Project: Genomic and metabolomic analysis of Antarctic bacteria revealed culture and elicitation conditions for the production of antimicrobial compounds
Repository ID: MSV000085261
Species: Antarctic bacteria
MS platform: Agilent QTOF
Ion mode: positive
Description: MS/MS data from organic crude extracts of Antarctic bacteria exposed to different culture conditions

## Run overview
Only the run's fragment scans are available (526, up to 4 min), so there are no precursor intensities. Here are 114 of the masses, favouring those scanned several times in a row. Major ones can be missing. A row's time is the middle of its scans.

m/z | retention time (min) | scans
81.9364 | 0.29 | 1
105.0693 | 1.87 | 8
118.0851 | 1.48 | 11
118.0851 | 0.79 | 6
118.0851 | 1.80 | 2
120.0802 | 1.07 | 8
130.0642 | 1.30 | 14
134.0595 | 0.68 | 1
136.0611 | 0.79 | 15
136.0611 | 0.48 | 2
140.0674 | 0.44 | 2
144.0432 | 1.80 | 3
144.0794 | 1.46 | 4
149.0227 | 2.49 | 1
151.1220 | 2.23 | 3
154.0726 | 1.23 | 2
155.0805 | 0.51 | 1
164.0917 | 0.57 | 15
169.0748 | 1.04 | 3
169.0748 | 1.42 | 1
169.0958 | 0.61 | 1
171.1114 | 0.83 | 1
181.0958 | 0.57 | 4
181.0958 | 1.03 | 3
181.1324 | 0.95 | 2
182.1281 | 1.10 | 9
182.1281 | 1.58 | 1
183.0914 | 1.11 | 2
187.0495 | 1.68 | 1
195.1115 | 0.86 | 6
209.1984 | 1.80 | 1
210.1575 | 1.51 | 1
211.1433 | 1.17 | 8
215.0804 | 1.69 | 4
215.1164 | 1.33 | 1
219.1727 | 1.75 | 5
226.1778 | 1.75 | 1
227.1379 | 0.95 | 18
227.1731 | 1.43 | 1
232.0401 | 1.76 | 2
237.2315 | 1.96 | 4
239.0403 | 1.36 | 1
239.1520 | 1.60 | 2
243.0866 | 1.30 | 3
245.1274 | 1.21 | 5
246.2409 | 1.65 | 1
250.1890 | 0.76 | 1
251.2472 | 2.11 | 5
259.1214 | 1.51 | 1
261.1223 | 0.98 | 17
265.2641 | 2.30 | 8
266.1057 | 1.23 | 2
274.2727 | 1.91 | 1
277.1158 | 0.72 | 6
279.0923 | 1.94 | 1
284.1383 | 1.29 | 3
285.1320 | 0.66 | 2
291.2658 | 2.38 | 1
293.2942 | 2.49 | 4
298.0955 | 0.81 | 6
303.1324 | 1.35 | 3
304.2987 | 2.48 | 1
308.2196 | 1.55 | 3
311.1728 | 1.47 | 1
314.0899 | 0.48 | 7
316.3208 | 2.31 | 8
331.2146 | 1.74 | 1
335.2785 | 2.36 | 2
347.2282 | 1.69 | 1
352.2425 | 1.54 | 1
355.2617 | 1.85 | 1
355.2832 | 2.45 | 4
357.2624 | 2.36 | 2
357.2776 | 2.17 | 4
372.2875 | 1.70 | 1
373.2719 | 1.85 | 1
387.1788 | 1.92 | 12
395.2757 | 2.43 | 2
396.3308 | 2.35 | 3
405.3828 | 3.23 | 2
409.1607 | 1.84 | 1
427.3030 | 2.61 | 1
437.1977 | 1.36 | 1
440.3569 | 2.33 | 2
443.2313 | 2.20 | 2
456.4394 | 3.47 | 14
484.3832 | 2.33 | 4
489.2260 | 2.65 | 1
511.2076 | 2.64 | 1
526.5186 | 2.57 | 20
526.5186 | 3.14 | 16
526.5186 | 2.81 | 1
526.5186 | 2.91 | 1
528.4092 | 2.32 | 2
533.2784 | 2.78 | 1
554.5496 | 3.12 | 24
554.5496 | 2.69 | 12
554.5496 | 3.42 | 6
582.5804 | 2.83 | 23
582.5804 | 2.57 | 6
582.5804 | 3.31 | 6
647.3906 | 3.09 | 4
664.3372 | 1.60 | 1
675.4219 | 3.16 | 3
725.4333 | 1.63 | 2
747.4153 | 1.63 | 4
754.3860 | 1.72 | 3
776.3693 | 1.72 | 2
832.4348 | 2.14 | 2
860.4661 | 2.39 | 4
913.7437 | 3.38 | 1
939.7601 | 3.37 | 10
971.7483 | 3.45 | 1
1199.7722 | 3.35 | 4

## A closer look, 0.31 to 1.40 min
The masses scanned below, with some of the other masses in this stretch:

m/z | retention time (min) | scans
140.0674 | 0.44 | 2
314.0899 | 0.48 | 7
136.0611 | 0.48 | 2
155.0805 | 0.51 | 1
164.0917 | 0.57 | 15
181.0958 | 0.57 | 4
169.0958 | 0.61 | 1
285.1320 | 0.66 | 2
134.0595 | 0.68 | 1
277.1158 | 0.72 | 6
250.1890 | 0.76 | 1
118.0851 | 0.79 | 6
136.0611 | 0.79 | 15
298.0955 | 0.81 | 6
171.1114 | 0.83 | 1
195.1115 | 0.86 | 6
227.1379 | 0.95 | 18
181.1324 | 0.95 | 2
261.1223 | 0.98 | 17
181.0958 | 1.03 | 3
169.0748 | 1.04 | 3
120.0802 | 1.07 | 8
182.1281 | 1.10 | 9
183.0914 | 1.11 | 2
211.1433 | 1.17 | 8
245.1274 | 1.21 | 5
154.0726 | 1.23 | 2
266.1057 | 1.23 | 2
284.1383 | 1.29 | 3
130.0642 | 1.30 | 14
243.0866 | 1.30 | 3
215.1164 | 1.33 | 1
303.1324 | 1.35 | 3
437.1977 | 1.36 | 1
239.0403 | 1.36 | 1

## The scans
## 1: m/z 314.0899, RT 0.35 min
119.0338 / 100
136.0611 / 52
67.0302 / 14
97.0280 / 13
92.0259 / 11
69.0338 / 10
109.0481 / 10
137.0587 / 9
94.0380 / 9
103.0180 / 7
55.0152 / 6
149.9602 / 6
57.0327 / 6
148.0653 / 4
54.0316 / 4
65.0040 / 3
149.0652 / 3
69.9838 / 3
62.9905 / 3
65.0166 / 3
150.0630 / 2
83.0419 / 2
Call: Likely formula C11H15N5O4S ([M+H]+, ion C11H16N5O4S+). Confidence 0.96.
Possible structures for C11H15N5O4S [M+H]+ (probability): 5'-Deoxy-5'-(methylsulfinyl)adenosine, C[S+]([O-])CC1OC(n2cnc3c(N)ncnc32)C(O)C1O 0.21 | something else 0.79
Assigned peaks: 137.0587 C8H9O2+ | 109.0481 C3H9O4+ | 97.0280 C5H5O2+ | 69.0338 C4H5O+ | 67.0302 C3H3N2+ | 57.0327 C3H5O+

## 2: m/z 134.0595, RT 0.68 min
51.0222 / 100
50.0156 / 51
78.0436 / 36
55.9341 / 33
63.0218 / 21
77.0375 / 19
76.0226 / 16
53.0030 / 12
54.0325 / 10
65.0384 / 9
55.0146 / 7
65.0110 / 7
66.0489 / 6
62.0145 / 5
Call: Composition C8H8NO+; not identified further. Confidence 1.00.
Assigned peaks: 77.0375 C6H5+ (C2H3NO lost) | 65.0384 C5H5+ (C3H3NO lost) | 63.0218 C5H3+ (C3H5NO lost) | 54.0325 C3H4N+ (C5H4O lost) | 53.0030 C3HO+ (C5H7N lost) | 51.0222 C4H3+ (C4H5NO lost)

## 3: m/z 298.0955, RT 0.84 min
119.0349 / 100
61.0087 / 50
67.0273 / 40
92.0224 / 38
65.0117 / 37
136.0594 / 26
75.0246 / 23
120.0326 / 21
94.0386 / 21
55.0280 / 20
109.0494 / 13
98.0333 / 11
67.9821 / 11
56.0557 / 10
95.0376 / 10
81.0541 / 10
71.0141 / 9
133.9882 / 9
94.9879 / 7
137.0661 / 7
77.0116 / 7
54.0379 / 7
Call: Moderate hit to 5'-methylthioadenosine, CSCC1OC(n2cnc3c(N)ncnc32)C(O)C1O; C11H15N5O3S as [M+H]+. The formula is firmer than the structure.
Assigned peaks: 119.0349 C5H3N4+ | 109.0494 C4H5N4+ | 94.0386 C4H4N3+ | 92.0224 C4H2N3+ | 77.0116 C4HN2+ | 75.0246 C3H7S+ | 71.0141 C3H3O2+ | 67.0273 C3H3N2+ | 65.0117 C3HN2+ | 55.0280 C2H3N2+

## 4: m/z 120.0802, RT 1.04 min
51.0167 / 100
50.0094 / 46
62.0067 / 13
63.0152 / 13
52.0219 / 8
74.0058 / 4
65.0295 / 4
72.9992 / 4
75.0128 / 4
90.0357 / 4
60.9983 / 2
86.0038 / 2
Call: Tentative composition C8H10N+. Some main peaks are unassigned, so the spectrum may be mixed.

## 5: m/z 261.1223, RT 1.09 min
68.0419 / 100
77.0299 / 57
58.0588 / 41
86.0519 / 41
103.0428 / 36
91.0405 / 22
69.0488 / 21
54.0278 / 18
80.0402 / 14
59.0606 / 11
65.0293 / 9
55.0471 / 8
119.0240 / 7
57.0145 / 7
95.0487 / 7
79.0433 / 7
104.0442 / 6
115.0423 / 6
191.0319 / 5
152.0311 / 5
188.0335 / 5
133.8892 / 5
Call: Composition C14H17N2O3+; not identified further. A better scan would help confirm this. Some main peaks are unassigned, so the spectrum may be mixed.

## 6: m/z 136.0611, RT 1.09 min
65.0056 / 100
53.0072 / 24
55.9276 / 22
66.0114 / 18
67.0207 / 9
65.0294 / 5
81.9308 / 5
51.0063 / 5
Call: Tentative composition C5H6N5+. A better scan would help confirm this. Some main peaks are unassigned, so the spectrum may be mixed.

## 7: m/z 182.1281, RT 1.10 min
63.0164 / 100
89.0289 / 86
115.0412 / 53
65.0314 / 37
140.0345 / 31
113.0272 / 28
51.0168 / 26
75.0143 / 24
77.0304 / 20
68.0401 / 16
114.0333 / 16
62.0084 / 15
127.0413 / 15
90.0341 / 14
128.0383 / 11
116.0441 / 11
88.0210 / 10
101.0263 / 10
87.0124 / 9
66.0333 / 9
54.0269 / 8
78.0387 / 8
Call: Tentative composition C9H16N3O+. A better scan would help confirm this. Some main peaks are unassigned, so the spectrum may be mixed.

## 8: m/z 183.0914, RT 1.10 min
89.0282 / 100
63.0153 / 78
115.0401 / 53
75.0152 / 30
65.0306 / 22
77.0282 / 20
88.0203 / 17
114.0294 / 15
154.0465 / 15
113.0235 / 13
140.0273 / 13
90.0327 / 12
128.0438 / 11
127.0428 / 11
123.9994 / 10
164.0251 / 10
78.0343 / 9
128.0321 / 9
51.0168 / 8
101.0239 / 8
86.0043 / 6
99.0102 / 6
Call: Tentative composition C12H11N2+. A better scan would help confirm this. Some main peaks are unassigned, so the spectrum may be mixed.

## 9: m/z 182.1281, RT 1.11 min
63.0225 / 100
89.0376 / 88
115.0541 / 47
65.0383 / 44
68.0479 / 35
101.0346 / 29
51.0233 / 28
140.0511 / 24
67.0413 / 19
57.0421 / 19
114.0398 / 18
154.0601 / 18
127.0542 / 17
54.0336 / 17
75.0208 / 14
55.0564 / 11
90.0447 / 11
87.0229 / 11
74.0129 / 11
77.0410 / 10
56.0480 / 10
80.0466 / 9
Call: Tentative composition C9H16N3O+. Confidence 0.60.
Assigned peaks: 89.0376 C7H5+ | 68.0479 C4H6N+ | 65.0383 C5H5+ | 63.0225 C5H3+ | 56.0480 C3H6N+ | 54.0336 C3H4N+ | 51.0233 C4H3+

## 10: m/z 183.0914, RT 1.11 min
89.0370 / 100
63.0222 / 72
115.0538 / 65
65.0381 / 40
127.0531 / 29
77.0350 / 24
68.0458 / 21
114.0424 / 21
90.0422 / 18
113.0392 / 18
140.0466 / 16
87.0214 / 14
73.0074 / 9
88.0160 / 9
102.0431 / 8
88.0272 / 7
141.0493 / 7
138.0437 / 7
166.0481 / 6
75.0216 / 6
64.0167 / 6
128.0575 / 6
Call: Tentatively Harman, Cc1nccc2c1[nH]c1ccccc12 (C12H10N2, [M+H]+). Confidence 0.52.
Possible structures for C12H10N2 [M+H]+ (probability): Harman, Cc1nccc2c1[nH]c1ccccc12 0.52 | Marinoquinoline A, Cc1nc2ccccc2c2cc[nH]c12 0.03 | something else 0.45
Assigned peaks: 127.0531 C10H7+ (C2H4N2 lost) | 115.0538 C9H7+ (C3H4N2 lost) | 113.0392 C9H5+ (C3H6N2 lost) | 89.0370 C7H5+ (C5H6N2 lost) | 65.0381 C5H5+ | 64.0167 C4H2N+ | 63.0222 C5H3+

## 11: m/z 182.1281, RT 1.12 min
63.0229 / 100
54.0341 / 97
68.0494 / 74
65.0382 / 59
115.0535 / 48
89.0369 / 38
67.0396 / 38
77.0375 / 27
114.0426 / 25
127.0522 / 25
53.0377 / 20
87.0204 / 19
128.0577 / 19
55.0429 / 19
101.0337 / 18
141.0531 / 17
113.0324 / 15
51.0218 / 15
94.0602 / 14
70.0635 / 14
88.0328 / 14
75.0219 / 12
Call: Tentative composition C9H16N3O+. Confidence 0.60.
Assigned peaks: 89.0369 C7H5+ | 77.0375 C6H5+ | 70.0635 C4H8N+ | 68.0494 C4H6N+ | 65.0382 C5H5+ | 63.0229 C5H3+ | 54.0341 C3H4N+ | 53.0377 C4H5+ | 51.0218 C4H3+

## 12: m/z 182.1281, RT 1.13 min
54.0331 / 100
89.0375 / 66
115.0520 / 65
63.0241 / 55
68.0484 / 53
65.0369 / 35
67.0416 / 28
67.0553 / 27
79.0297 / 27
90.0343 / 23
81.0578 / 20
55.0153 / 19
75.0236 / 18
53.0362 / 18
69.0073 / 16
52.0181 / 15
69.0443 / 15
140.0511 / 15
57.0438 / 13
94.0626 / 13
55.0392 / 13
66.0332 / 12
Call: Likely formula C9H15N3O ([M+H]+, ion C9H16N3O+). A better scan would help confirm this. Confidence 0.77.
Assigned peaks: 90.0343 C6H4N+ | 89.0375 C7H5+ | 79.0297 C4H3N2+ | 69.0443 C3H5N2+ | 69.0073 C2HN2O+ | 68.0484 C4H6N+ | 67.0553 C5H7+ | 66.0332 C4H4N+ | 65.0369 C5H5+ | 63.0241 C5H3+ | 57.0438 C2H5N2+ | 54.0331 C3H4N+ | 52.0181 C3H2N+

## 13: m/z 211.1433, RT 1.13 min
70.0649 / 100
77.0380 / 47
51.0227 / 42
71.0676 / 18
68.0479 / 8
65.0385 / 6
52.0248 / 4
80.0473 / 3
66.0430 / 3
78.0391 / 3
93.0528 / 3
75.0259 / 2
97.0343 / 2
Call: [M+H]+ of C11H18N2O2; a weak lead is Cyclo(proline-leucine), CC(C)CC1NC(=O)C2CCCN2C1=O or something close to it. Confidence 0.52.
Assigned peaks: 77.0380 C6H5+ | 70.0649 C4H8N+ | 68.0479 C4H6N+ | 65.0385 C5H5+ | 51.0227 C4H3+

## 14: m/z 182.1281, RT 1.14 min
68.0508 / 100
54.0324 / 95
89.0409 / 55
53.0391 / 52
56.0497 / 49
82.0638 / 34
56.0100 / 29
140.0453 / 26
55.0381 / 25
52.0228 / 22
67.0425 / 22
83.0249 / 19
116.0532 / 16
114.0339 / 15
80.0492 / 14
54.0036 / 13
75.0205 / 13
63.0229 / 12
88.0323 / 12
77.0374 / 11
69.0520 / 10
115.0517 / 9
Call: Tentative composition C9H16N3O+. Confidence 0.63.
Assigned peaks: 83.0249 C3H3N2O+ (C6H13N lost) | 82.0638 C5H8N+ | 80.0492 C5H6N+ | 77.0374 C6H5+ | 68.0508 C4H6N+ | 63.0229 C5H3+ | 56.0497 C3H6N+ | 54.0324 C3H4N+ | 53.0391 C4H5+

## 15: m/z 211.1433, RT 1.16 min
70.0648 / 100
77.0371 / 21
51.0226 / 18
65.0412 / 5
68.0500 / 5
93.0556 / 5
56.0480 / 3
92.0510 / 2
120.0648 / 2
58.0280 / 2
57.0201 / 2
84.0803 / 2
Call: [M+H]+ of C11H18N2O2; a weak lead is Cyclo(proline-leucine), CC(C)CC1NC(=O)C2CCCN2C1=O or something close to it. Confidence 0.51.
Assigned peaks: 77.0371 C6H5+ | 70.0648 C4H8N+ | 68.0500 C4H6N+ | 51.0226 C4H3+

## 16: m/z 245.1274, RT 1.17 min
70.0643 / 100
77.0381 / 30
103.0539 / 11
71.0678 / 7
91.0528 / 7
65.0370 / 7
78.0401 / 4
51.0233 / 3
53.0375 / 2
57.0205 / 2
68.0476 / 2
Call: [M+H]+ of C14H16N2O2; probably cyclo(L-Phe-D-Pro), O=C1NC(Cc2ccccc2)C(=O)N2CCCC12 or a near isomer. Confidence 0.71.
Assigned peaks: 103.0539 C8H7+ | 91.0528 C7H7+ | 77.0381 C6H5+ | 70.0643 C4H8N+ | 65.0370 C5H5+

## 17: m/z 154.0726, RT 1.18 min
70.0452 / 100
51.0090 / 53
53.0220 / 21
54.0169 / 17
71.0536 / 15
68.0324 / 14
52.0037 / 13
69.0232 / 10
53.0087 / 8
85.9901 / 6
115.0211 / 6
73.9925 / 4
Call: Tentative composition C5H8N5O+. Another ion of the same compound would help confirm this. Some main peaks are unassigned, so the spectrum may be mixed.

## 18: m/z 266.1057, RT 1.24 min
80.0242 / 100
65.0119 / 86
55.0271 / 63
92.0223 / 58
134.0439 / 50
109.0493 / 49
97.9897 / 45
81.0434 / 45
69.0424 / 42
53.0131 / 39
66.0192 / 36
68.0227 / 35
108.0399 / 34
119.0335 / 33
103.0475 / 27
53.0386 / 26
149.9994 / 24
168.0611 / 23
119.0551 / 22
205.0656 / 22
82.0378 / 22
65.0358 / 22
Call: Fragments with one fitting formula: 68.0227 C2H2N3+, 53.0386 C4H5+, 53.0131 C2HN2+.

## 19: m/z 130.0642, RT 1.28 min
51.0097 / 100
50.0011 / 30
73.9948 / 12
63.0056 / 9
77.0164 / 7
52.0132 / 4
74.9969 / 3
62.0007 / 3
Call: Likely Quinoline, c1ccc2ncccc2c1 (C9H7N, [M+H]+). Confidence 0.74.
Possible structures for C9H7N [M+H]+ (probability): Quinoline, c1ccc2ncccc2c1 0.74 | Isoquinoline, c1ccc2cnccc2c1 0.06 | something else 0.20
Assigned peaks: 50.0011 C3N+ (C6H8 lost)

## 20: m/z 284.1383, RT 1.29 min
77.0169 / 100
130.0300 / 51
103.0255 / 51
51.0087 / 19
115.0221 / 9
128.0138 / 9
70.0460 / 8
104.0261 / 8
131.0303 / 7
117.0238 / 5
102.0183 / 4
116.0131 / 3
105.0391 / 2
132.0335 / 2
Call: Composition C16H18N3O2+; not identified further. A better scan would help confirm this. Some main peaks are unassigned, so the spectrum may be mixed.

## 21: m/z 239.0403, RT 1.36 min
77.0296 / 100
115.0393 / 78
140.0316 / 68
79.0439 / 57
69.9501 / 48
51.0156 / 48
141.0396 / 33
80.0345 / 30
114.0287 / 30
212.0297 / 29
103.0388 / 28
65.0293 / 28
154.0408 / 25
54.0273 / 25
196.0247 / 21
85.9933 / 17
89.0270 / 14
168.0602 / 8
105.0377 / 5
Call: Mass differences fit HCN to 212.0297. Fragments with one fitting formula: 103.0388 C4H7O3+.

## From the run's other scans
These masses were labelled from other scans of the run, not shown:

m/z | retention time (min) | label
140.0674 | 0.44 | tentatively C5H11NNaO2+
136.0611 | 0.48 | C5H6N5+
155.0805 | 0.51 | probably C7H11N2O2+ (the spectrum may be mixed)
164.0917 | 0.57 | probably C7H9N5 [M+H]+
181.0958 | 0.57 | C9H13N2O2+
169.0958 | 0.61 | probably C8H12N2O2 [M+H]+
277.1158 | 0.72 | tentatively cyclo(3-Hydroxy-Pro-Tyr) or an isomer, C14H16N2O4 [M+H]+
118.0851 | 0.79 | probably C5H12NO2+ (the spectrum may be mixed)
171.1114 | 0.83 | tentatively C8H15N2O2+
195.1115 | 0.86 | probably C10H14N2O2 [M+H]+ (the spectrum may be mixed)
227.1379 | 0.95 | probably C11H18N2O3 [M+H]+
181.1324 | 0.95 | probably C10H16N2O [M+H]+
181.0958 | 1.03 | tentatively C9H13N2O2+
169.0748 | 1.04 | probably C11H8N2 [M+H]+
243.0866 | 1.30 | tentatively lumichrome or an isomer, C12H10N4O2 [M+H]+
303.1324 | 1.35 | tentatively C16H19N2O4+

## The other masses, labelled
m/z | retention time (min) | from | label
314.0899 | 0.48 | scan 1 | probably C11H15N5O4S [M+H]+
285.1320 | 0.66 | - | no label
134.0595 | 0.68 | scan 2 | C8H8NO+
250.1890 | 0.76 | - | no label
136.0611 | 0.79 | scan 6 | tentatively C5H6N5+ (the spectrum may be mixed)
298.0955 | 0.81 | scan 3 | tentatively 5'-methylthioadenosine or an isomer, C11H15N5O3S [M+H]+
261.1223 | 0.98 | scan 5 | probably C14H17N2O3+ (the spectrum may be mixed)
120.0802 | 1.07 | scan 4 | tentatively C8H10N+ (the spectrum may be mixed)
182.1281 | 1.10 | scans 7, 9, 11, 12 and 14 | probably C9H15N3O [M+H]+
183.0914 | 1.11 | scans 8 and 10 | tentatively Harman, C12H10N2 [M+H]+
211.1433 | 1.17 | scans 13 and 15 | tentatively Cyclo(proline-leucine) or an isomer, C11H18N2O2 [M+H]+
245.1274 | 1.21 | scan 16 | likely cyclo(L-Phe-D-Pro) or an isomer, C14H16N2O2 [M+H]+
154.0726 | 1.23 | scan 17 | tentatively C5H8N5O+ (the spectrum may be mixed)
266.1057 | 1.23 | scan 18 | no label
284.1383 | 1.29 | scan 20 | probably C16H18N3O2+ (the spectrum may be mixed)
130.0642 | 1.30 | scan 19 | likely Quinoline, C9H7N [M+H]+
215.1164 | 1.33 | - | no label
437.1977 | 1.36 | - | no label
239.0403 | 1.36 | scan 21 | no label